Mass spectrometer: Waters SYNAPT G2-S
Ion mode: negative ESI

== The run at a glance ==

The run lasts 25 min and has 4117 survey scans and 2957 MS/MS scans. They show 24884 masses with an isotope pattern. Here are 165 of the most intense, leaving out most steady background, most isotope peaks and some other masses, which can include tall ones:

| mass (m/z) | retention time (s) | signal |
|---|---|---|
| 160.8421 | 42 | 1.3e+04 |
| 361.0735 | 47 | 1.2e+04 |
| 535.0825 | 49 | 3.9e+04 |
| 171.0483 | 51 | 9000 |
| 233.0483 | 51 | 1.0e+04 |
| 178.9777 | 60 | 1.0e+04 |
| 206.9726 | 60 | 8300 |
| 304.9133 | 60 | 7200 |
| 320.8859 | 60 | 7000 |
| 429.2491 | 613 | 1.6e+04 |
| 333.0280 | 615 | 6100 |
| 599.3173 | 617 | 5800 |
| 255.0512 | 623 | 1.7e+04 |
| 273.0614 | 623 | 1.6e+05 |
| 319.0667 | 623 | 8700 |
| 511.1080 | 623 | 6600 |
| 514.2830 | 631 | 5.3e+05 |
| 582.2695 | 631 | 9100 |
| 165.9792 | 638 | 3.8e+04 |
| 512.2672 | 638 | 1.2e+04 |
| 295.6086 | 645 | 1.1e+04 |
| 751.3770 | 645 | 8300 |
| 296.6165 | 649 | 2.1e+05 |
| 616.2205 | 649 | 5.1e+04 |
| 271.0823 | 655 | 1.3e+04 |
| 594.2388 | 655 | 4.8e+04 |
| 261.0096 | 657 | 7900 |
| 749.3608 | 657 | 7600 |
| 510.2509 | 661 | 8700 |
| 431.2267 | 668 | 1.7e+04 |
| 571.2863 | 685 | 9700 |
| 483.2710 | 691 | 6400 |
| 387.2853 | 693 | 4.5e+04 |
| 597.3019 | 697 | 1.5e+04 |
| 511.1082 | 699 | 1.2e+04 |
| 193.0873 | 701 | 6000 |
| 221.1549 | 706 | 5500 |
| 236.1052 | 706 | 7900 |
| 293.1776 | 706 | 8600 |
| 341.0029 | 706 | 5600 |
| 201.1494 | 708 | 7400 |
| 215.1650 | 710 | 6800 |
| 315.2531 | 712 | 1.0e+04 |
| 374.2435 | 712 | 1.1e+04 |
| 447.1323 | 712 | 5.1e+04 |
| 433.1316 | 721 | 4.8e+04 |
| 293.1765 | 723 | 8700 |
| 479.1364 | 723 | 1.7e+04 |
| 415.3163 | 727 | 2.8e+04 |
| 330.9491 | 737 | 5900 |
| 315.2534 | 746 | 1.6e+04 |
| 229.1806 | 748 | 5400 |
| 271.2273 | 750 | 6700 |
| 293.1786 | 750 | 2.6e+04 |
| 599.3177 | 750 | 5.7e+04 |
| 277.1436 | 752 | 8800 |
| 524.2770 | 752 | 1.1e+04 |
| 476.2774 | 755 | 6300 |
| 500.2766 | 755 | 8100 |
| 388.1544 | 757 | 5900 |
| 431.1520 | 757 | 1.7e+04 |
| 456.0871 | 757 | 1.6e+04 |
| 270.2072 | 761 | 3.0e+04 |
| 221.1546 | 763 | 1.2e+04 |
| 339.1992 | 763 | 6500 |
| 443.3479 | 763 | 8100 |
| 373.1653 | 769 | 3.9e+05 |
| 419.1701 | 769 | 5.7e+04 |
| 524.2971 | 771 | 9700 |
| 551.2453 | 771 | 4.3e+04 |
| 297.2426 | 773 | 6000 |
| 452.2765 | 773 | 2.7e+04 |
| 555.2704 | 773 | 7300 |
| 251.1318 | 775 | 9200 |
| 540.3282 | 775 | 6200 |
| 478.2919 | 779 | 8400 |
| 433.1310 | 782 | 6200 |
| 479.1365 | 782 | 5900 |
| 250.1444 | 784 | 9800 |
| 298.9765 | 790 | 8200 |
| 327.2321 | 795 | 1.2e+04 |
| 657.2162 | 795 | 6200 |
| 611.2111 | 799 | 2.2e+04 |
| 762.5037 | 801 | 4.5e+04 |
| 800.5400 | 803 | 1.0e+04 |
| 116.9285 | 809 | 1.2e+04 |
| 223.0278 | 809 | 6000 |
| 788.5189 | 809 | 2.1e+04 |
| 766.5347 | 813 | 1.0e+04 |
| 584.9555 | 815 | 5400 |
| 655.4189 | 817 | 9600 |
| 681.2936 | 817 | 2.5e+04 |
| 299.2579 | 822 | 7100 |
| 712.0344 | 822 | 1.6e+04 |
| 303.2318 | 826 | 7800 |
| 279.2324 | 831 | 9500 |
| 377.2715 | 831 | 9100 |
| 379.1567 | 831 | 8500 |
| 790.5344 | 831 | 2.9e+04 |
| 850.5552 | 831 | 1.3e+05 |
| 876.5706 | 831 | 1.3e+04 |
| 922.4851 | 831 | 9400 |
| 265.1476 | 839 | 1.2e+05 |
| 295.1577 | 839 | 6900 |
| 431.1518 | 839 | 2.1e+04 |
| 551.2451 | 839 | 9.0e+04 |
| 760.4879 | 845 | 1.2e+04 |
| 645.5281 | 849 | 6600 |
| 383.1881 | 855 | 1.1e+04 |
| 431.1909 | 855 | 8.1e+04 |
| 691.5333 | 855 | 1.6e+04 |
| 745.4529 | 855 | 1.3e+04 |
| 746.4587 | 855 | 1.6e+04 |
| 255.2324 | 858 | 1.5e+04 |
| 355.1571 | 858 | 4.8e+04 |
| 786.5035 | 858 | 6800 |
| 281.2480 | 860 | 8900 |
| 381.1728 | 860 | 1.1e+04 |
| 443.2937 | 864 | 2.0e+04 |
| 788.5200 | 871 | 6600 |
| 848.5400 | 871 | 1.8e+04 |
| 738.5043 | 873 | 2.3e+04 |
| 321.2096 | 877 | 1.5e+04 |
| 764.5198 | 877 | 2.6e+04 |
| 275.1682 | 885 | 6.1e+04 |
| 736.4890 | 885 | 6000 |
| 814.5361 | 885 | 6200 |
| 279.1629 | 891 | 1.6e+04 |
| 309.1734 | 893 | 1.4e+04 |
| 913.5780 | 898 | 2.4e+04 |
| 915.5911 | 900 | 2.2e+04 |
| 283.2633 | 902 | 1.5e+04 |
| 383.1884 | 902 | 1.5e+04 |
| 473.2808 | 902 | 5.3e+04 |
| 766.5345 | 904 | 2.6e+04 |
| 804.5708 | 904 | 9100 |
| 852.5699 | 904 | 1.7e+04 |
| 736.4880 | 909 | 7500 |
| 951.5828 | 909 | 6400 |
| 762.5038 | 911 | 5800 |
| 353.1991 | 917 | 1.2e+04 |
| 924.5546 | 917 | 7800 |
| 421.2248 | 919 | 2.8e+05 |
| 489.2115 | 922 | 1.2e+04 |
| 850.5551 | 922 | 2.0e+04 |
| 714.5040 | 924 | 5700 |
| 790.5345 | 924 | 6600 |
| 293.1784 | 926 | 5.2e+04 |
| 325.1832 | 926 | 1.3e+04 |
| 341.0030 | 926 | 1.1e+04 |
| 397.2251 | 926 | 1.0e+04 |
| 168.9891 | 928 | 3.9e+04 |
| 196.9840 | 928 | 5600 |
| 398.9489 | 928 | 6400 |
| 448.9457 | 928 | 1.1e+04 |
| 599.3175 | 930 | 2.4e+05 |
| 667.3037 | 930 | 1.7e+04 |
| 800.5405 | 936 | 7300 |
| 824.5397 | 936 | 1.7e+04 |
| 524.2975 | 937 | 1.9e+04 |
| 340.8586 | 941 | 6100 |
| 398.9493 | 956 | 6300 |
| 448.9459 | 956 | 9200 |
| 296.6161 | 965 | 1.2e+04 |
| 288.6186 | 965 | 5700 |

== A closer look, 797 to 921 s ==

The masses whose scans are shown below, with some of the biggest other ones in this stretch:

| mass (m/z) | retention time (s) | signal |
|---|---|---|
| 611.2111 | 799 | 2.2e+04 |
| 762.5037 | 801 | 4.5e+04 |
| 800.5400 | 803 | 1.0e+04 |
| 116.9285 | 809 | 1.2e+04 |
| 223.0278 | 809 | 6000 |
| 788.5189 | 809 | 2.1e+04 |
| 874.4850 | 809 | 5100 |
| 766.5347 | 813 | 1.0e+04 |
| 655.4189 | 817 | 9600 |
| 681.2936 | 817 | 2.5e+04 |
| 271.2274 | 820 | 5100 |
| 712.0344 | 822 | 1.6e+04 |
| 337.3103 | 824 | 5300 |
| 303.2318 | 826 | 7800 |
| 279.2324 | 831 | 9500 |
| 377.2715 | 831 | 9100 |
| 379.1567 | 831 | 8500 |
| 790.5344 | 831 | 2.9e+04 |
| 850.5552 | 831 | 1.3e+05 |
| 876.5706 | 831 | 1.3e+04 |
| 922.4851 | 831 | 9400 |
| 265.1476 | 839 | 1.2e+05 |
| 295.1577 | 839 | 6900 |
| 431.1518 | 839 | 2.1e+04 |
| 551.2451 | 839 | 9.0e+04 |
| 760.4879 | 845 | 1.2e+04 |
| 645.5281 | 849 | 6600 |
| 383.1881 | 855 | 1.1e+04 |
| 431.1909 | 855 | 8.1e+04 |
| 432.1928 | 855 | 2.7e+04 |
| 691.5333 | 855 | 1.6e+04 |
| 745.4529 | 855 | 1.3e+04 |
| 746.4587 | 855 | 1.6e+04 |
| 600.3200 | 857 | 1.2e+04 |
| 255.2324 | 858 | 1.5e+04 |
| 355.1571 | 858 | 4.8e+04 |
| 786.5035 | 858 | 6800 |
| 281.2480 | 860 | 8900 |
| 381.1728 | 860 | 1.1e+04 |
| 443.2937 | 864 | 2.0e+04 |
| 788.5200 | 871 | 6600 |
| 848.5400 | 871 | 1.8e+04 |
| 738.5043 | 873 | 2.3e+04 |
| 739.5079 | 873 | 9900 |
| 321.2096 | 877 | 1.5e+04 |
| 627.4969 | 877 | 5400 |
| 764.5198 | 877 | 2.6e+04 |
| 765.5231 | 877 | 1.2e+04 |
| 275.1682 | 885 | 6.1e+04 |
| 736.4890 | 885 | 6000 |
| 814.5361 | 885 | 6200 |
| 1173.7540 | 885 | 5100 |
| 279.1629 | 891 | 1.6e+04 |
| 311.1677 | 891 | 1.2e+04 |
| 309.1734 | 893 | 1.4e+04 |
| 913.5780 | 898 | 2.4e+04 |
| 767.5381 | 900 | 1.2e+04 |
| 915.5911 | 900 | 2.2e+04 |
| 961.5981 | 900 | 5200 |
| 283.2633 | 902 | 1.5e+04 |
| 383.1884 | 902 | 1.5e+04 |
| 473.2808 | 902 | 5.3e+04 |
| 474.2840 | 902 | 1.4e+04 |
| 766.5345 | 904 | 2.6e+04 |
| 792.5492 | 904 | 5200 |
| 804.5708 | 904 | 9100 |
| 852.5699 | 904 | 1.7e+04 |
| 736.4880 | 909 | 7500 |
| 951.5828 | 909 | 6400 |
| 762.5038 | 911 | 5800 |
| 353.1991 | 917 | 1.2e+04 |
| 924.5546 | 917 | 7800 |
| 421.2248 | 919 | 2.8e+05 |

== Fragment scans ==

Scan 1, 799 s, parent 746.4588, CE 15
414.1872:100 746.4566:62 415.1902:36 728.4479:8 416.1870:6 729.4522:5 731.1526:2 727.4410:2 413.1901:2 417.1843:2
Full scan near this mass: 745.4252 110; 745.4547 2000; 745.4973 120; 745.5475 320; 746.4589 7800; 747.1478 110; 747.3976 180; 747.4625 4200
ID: Formula candidates: C49H61FNO4- 0.41. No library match.

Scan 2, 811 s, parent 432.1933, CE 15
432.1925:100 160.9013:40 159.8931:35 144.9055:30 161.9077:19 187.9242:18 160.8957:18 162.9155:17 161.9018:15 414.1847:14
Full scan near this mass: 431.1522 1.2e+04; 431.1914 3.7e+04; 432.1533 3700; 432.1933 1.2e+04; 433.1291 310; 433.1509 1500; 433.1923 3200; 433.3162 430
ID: Mass differences fit H2O to 414.1847. No formula scored well. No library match.

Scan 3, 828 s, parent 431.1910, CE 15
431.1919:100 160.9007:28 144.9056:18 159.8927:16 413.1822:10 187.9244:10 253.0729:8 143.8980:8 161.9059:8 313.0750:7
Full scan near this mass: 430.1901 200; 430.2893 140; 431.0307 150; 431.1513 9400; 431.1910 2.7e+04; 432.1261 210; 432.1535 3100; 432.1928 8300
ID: Mass differences fit H2O to 413.1822. No formula scored well. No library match.

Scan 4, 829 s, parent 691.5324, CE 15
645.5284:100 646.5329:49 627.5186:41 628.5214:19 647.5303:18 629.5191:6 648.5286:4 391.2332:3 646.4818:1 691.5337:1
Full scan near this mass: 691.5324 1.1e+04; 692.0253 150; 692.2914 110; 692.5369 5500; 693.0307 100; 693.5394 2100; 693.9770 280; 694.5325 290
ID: Likely inorganic or metal-containing ion. This scan alone may not settle the call.

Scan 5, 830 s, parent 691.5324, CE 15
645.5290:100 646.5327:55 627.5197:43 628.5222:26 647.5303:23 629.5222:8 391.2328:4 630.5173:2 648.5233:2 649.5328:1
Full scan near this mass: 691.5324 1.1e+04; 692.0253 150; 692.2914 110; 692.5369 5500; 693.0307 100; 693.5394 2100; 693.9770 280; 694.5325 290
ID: Likely inorganic or metal-containing ion. This scan alone may not settle the call.

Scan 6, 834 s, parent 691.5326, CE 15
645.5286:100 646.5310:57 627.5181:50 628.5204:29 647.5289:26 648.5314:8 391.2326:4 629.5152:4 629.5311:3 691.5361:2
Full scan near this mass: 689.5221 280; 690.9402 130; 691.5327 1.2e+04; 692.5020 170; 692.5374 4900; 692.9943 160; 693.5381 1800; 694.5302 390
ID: Likely inorganic or metal-containing ion. This scan alone may not settle the call.

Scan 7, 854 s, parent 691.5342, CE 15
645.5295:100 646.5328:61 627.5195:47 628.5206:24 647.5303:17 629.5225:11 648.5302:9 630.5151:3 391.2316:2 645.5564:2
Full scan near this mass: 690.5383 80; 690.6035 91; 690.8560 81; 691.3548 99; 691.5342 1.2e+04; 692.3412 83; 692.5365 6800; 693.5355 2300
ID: Likely inorganic or metal-containing ion.

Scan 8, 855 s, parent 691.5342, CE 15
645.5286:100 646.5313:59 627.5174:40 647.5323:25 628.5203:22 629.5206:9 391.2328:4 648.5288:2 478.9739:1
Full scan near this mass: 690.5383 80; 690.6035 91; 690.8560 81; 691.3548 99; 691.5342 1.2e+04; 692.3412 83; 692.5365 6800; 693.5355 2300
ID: Likely inorganic or metal-containing ion. This scan alone may not settle the call.

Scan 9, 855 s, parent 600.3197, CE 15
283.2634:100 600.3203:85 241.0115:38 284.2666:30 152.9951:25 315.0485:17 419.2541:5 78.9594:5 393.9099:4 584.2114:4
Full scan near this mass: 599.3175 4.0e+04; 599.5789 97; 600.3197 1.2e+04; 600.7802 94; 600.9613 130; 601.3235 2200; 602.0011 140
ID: Likely the lipid LPI 18:0 (C27H53O12P, [M-H]-). What was isolated is the M+1 isotope of that ion.

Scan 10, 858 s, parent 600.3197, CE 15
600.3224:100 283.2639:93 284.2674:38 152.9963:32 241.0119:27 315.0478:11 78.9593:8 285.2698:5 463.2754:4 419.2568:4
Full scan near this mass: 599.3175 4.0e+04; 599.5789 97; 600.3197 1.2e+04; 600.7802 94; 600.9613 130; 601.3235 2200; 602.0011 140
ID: Likely the lipid LPI 18:0 (C27H53O12P, [M-H]-). What was isolated is the M+1 isotope of that ion.

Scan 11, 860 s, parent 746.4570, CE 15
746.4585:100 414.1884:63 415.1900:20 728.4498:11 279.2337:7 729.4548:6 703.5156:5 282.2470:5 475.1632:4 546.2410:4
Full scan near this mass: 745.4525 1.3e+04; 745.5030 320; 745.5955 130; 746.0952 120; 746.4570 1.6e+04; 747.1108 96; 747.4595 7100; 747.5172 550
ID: Mass differences fit H2O to 728.4498. No formula scored well. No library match.

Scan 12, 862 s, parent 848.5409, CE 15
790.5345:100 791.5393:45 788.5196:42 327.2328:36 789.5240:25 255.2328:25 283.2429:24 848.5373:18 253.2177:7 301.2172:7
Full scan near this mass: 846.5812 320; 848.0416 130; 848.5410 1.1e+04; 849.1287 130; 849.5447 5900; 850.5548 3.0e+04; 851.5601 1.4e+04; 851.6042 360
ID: Level 3: PC 38:7 | C46H78NO8P | [M+HCOO]-.

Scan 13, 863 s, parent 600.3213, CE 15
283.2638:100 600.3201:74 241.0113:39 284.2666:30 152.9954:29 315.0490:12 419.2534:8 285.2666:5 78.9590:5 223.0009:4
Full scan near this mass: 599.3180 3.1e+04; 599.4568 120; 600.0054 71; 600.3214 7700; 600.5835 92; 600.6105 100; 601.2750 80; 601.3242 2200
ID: Likely the lipid LPI 18:0 (C27H53O12P, [M-H]-). What was isolated is the M+1 isotope of that ion.

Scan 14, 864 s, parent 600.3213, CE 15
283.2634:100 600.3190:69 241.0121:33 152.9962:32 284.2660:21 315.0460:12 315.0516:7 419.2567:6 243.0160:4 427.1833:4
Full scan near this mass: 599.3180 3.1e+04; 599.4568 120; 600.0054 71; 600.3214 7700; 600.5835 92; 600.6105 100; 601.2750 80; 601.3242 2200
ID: Likely the lipid LPI 18:0 (C27H53O12P, [M-H]-). What was isolated is the M+1 isotope of that ion.

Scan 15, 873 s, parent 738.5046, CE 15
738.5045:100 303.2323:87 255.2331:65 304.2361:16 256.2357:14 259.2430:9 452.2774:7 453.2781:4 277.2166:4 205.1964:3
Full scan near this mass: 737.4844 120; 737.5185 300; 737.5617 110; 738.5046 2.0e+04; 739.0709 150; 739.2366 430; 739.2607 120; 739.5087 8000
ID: Fragments: 303.2323 C20H31O2-, 259.2430 C19H31-, 255.2331 C16H31O2-. phosphatidylethanolamine; PE 16:0_20:4; C41H74NO8P; [M-H]-.

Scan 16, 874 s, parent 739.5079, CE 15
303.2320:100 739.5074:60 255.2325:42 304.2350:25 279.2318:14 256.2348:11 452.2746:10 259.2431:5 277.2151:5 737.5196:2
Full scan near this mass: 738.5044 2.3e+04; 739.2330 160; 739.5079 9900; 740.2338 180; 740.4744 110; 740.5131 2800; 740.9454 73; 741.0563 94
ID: Lipid PE 36:4 (C41H74NO8P, [M-H]-); chains and positions are not fixed. What was isolated is the M+1 isotope of that ion.

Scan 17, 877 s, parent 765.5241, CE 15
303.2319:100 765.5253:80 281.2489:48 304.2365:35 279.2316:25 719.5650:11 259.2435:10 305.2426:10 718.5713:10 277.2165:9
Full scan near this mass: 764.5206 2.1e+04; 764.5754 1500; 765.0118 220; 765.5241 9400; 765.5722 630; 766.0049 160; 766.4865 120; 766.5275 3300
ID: Likely the lipid PE 38:5 (C43H76NO8P, [M-H]-). What was isolated is the M+1 isotope of that ion.

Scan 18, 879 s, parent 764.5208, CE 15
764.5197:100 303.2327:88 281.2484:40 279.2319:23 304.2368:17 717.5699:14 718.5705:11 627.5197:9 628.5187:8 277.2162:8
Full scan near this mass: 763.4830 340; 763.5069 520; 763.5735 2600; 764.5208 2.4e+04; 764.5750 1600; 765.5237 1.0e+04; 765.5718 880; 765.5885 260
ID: Fragment formulas: 303.2327 C20H31O2-, 281.2484 C18H33O2-, 279.2319 C18H31O2-, 277.2162 C18H29O2-. Lipid PE 38:5 (C43H76NO8P, [M-H]-); chains and positions are not fixed.

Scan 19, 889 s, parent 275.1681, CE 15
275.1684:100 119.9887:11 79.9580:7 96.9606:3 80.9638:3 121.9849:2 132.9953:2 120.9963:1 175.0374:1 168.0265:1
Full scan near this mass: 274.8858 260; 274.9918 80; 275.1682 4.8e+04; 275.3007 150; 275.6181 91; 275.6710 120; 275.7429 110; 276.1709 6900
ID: Probably not a sample metabolite as such: calcium adduct ion, CaC16H27O-.

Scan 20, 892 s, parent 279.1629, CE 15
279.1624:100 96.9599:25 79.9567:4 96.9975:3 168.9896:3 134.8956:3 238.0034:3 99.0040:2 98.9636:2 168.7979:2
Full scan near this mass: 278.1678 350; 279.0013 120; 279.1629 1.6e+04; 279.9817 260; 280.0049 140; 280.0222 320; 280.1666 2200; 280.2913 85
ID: Probably not a sample metabolite as such: calcium adduct ion, CaC15H27O2-. This scan alone may not settle the call.

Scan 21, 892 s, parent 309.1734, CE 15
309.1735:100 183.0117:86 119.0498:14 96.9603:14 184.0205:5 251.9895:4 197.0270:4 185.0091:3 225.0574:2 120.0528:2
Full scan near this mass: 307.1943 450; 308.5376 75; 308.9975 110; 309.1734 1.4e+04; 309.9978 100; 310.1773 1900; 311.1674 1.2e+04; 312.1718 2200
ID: Assigned ions: 119.0498 C8H7O-, 96.9603 HO4S-. Ion formula probably C14H29O5S-.

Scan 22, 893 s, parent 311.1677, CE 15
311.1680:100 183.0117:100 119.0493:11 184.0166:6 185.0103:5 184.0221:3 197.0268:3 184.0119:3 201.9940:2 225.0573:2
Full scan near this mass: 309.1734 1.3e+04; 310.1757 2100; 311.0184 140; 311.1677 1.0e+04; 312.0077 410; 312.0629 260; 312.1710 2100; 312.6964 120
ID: Formula candidates: C17H27O3S- 0.18. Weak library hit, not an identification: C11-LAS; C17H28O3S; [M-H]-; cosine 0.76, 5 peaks.

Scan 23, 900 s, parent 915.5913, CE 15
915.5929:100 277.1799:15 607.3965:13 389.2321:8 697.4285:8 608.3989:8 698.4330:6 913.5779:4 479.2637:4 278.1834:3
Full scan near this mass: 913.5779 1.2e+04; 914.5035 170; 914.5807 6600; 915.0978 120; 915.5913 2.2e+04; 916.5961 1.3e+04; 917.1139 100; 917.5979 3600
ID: Fragment formulas: 697.4285 C41H61O9-, 479.2637 C26H39O8-, 389.2321 C23H33O5-, 277.1799 C17H25O3-. [M-H]- of C56H84O10; best candidate, uncertain: CC(C)(C)c1cc(CCC(=O)OCC(CO)(COC(=O)CCc2cc(C(C)(C)C)c(O)c(C(C)(C)C)c2)COC(=O)CCc2cc(C(C)(C)C)c(O)c(C(C)(C)C)c2)cc(C(C)(C)C)c1O.
Candidates for C56H84O10 [M-H]-, with the chance of each:
  CC(C)(C)c1cc(CCC(=O)OCC(CO)(COC(=O)CCc2cc(C(C)(C)C)c(O)c(C(C)(C)C)c2)COC(=O)CCc2cc(C(C)(C)C)c(O)c(C(C)(C)C)c2)cc(C(C)(C)C)c1O (0.58)
  something else (0.42)

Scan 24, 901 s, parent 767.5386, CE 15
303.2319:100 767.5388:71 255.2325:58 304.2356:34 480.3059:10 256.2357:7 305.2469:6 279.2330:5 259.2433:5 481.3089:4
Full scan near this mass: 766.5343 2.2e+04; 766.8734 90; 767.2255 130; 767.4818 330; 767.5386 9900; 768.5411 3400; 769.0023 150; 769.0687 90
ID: Lipid PE 38:4 (C43H78NO8P, [M-H]-); chains and positions are not fixed. What was isolated is the M+1 isotope of that ion.

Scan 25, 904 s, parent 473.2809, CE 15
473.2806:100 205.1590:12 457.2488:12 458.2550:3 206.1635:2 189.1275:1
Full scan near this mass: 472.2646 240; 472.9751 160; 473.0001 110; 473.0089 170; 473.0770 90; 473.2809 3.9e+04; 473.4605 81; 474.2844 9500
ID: Ion C28H42O4P-, likely [M-H]- of C28H43O4P; structure open. This scan alone may not settle the call.
Candidates for C28H43O4P [M-H]-, with the chance of each:
  bis(2,4-ditert-butylphenyl) hydrogen phosphate, CC(C)(C)c1ccc(OP(=O)(O)Oc2ccc(C(C)(C)C)cc2C(C)(C)C)c(C(C)(C)C)c1 (0.39)
  bis(3,5-ditert-butyl-4-hydroxyphenyl)phosphinic acid, CC(C)(C)c1cc(P(=O)(O)c2cc(C(C)(C)C)c(O)c(C(C)(C)C)c2)cc(C(C)(C)C)c1O (0.10)
  bis(3,5-ditert-butylphenyl) hydrogen phosphate, CC(C)(C)c1cc(OP(=O)(O)Oc2cc(C(C)(C)C)cc(C(C)(C)C)c2)cc(C(C)(C)C)c1 (0.04)
  something else (0.47)

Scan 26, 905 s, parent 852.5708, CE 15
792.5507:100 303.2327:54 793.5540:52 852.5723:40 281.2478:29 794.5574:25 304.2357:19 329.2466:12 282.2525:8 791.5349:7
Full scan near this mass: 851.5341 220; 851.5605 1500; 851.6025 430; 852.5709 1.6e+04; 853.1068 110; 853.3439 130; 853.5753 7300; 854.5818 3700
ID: Assigned ions: 792.5507 C45H79NO8P-, 329.2466 C22H33O2-, 303.2327 C20H31O2-, 281.2478 C18H33O2-. Lipid: PC 18:1_20:4 (C46H82NO8P, [M+HCOO]-).

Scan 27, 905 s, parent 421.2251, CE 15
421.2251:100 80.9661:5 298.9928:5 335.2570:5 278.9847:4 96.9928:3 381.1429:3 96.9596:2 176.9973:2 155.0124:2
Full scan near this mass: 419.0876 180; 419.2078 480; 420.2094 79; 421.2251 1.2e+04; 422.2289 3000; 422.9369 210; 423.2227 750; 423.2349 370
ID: Ion formula probably C20H37O7S-.

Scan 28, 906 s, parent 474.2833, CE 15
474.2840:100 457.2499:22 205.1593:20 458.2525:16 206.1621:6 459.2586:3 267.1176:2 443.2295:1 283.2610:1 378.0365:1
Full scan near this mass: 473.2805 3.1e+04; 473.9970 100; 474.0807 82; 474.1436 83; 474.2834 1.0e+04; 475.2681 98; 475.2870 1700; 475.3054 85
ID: Ion C28H42O4P-, likely [M-H]- of C28H43O4P; structure open. What was isolated is the M+1 isotope of that ion.

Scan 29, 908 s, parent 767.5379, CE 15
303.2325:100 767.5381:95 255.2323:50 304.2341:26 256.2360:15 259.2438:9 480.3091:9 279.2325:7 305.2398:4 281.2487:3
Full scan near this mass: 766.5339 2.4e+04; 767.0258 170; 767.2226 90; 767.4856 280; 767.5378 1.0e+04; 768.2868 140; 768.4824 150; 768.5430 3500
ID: Lipid PE 38:4 (C43H78NO8P, [M-H]-); chains and positions are not fixed. What was isolated is the M+1 isotope of that ion.

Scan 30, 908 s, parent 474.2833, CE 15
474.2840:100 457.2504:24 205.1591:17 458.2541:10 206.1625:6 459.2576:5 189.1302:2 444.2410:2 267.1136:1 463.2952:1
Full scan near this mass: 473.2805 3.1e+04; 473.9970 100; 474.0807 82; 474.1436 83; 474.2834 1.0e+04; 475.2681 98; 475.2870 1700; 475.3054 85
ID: Ion C28H42O4P-, likely [M-H]- of C28H43O4P; structure open. What was isolated is the M+1 isotope of that ion.

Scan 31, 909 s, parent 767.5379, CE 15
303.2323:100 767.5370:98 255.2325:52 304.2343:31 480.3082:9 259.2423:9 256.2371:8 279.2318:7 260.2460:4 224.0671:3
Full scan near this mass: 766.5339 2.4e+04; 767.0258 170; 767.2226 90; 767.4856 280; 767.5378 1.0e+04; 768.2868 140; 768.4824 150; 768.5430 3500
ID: Lipid PE 38:4 (C43H78NO8P, [M-H]-); chains and positions are not fixed. What was isolated is the M+1 isotope of that ion.

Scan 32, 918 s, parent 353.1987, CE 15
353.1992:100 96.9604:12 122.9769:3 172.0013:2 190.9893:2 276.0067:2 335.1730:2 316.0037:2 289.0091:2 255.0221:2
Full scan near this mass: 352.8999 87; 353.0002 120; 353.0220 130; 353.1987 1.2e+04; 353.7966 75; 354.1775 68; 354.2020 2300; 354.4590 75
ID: Ion formula probably C16H33O6S-. Possibly formed in the source.

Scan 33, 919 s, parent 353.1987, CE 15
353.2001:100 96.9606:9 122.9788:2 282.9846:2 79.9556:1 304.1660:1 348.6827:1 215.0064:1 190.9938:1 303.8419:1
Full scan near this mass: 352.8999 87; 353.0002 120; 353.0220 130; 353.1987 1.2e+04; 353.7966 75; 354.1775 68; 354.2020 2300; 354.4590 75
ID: Ion formula probably C16H33O6S-. Possibly formed in the source.

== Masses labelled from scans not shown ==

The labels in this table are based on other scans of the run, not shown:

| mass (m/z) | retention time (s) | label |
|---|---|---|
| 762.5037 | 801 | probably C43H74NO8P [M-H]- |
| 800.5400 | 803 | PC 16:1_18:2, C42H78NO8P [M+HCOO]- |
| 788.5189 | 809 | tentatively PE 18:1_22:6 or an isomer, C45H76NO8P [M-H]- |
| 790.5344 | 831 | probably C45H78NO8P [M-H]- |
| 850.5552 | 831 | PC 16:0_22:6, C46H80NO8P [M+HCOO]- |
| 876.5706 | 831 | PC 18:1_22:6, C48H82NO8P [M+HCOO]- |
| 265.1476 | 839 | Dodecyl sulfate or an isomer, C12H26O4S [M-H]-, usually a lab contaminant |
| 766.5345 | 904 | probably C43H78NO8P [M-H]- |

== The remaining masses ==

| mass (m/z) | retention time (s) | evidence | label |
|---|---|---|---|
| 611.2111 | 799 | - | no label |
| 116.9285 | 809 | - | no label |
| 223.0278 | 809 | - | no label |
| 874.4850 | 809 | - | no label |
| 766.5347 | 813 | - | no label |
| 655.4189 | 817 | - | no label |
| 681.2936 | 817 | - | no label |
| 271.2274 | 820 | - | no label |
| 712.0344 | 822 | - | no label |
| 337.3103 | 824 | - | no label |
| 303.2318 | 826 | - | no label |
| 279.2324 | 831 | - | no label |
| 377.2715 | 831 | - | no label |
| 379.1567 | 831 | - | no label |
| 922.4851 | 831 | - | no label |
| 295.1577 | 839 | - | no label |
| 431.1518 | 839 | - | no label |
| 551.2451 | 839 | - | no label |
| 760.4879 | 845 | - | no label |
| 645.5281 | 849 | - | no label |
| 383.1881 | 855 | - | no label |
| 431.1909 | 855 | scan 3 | no label |
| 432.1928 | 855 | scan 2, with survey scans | probably an isotope peak of 431.1909 |
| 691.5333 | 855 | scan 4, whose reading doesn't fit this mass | no label |
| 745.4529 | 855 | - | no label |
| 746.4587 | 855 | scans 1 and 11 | no label |
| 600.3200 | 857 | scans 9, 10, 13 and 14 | perhaps an isotope peak of C27H52O12P- |
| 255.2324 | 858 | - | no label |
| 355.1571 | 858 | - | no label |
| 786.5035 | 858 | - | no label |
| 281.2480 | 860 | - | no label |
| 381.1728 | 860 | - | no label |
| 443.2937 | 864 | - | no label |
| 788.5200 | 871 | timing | probably an in-source fragment of the molecule that gives 848.5400 (PC 38:7) |
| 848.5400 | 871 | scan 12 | PC 38:7, C46H78NO8P [M+HCOO]- |
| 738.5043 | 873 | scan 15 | PE 16:0_20:4, C41H74NO8P [M-H]- |
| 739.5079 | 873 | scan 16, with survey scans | probably an isotope peak of 738.5043 |
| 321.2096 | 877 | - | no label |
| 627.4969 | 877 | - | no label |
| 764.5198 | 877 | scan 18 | PE 38:5, C43H76NO8P [M-H]- |
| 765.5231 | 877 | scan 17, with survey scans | probably an isotope peak of 764.5198 |
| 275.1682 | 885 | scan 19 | probably a calcium adduct ion |
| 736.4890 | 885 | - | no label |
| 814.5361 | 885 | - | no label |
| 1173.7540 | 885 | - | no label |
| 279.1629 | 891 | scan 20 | probably a calcium adduct ion |
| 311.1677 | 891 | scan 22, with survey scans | probably an isotope peak of 309.1734 |
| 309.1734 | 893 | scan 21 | tentatively C14H29O5S- |
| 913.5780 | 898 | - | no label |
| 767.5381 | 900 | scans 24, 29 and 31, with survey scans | probably an isotope peak of 766.5345 |
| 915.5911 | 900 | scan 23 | tentatively CC(C)(C)c1cc(CCC(=O)OCC(CO)(COC(=O)CCc2cc(C(C)(C)C)c(O)c(C(C)(C)C)c2)COC(=O)CCc2cc(C(C)(C)C)c(O)c(C(C)(C)C)c2)cc(C(C)(C)C)c1O, C56H84O10 [M-H]-, usually a lab contaminant |
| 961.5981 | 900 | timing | probably [M+HCOO]- of the molecule that gives 915.5911 (C56H84O10), usually a lab contaminant |
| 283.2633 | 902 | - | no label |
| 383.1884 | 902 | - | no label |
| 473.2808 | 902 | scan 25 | probably C28H43O4P [M-H]- |
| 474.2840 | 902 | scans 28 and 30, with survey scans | probably an isotope peak of 473.2808 |
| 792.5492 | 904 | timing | probably an in-source fragment of the molecule that gives 852.5699 (PC 18:1_20:4) |
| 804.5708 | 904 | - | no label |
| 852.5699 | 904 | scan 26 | PC 18:1_20:4, C46H82NO8P [M+HCOO]- |
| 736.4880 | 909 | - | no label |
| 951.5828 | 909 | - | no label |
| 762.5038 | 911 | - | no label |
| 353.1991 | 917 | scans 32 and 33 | tentatively C16H33O6S- |
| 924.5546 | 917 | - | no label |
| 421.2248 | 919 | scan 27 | tentatively C20H37O7S- |

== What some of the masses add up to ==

- At 871 s, 2 masses probably come from one molecule, PC 38:7 (C46H78NO8P): 848.5400 [M+HCOO]- and 788.5200 fragment.
- At 900 s, 2 masses probably come from one molecule, tentatively CC(C)(C)c1cc(CCC(=O)OCC(CO)(COC(=O)CCc2cc(C(C)(C)C)c(O)c(C(C)(C)C)c2)COC(=O)CCc2cc(C(C)(C)C)c(O)c(C(C)(C)C)c2)cc(C(C)(C)C)c1O (C56H84O10), usually a lab contaminant: 915.5911 [M-H]- and 961.5981 [M+HCOO]-.
- At 904 s, 2 masses probably come from one molecule, PC 18:1_20:4 (C46H82NO8P): 852.5699 [M+HCOO]- and 792.5492 fragment.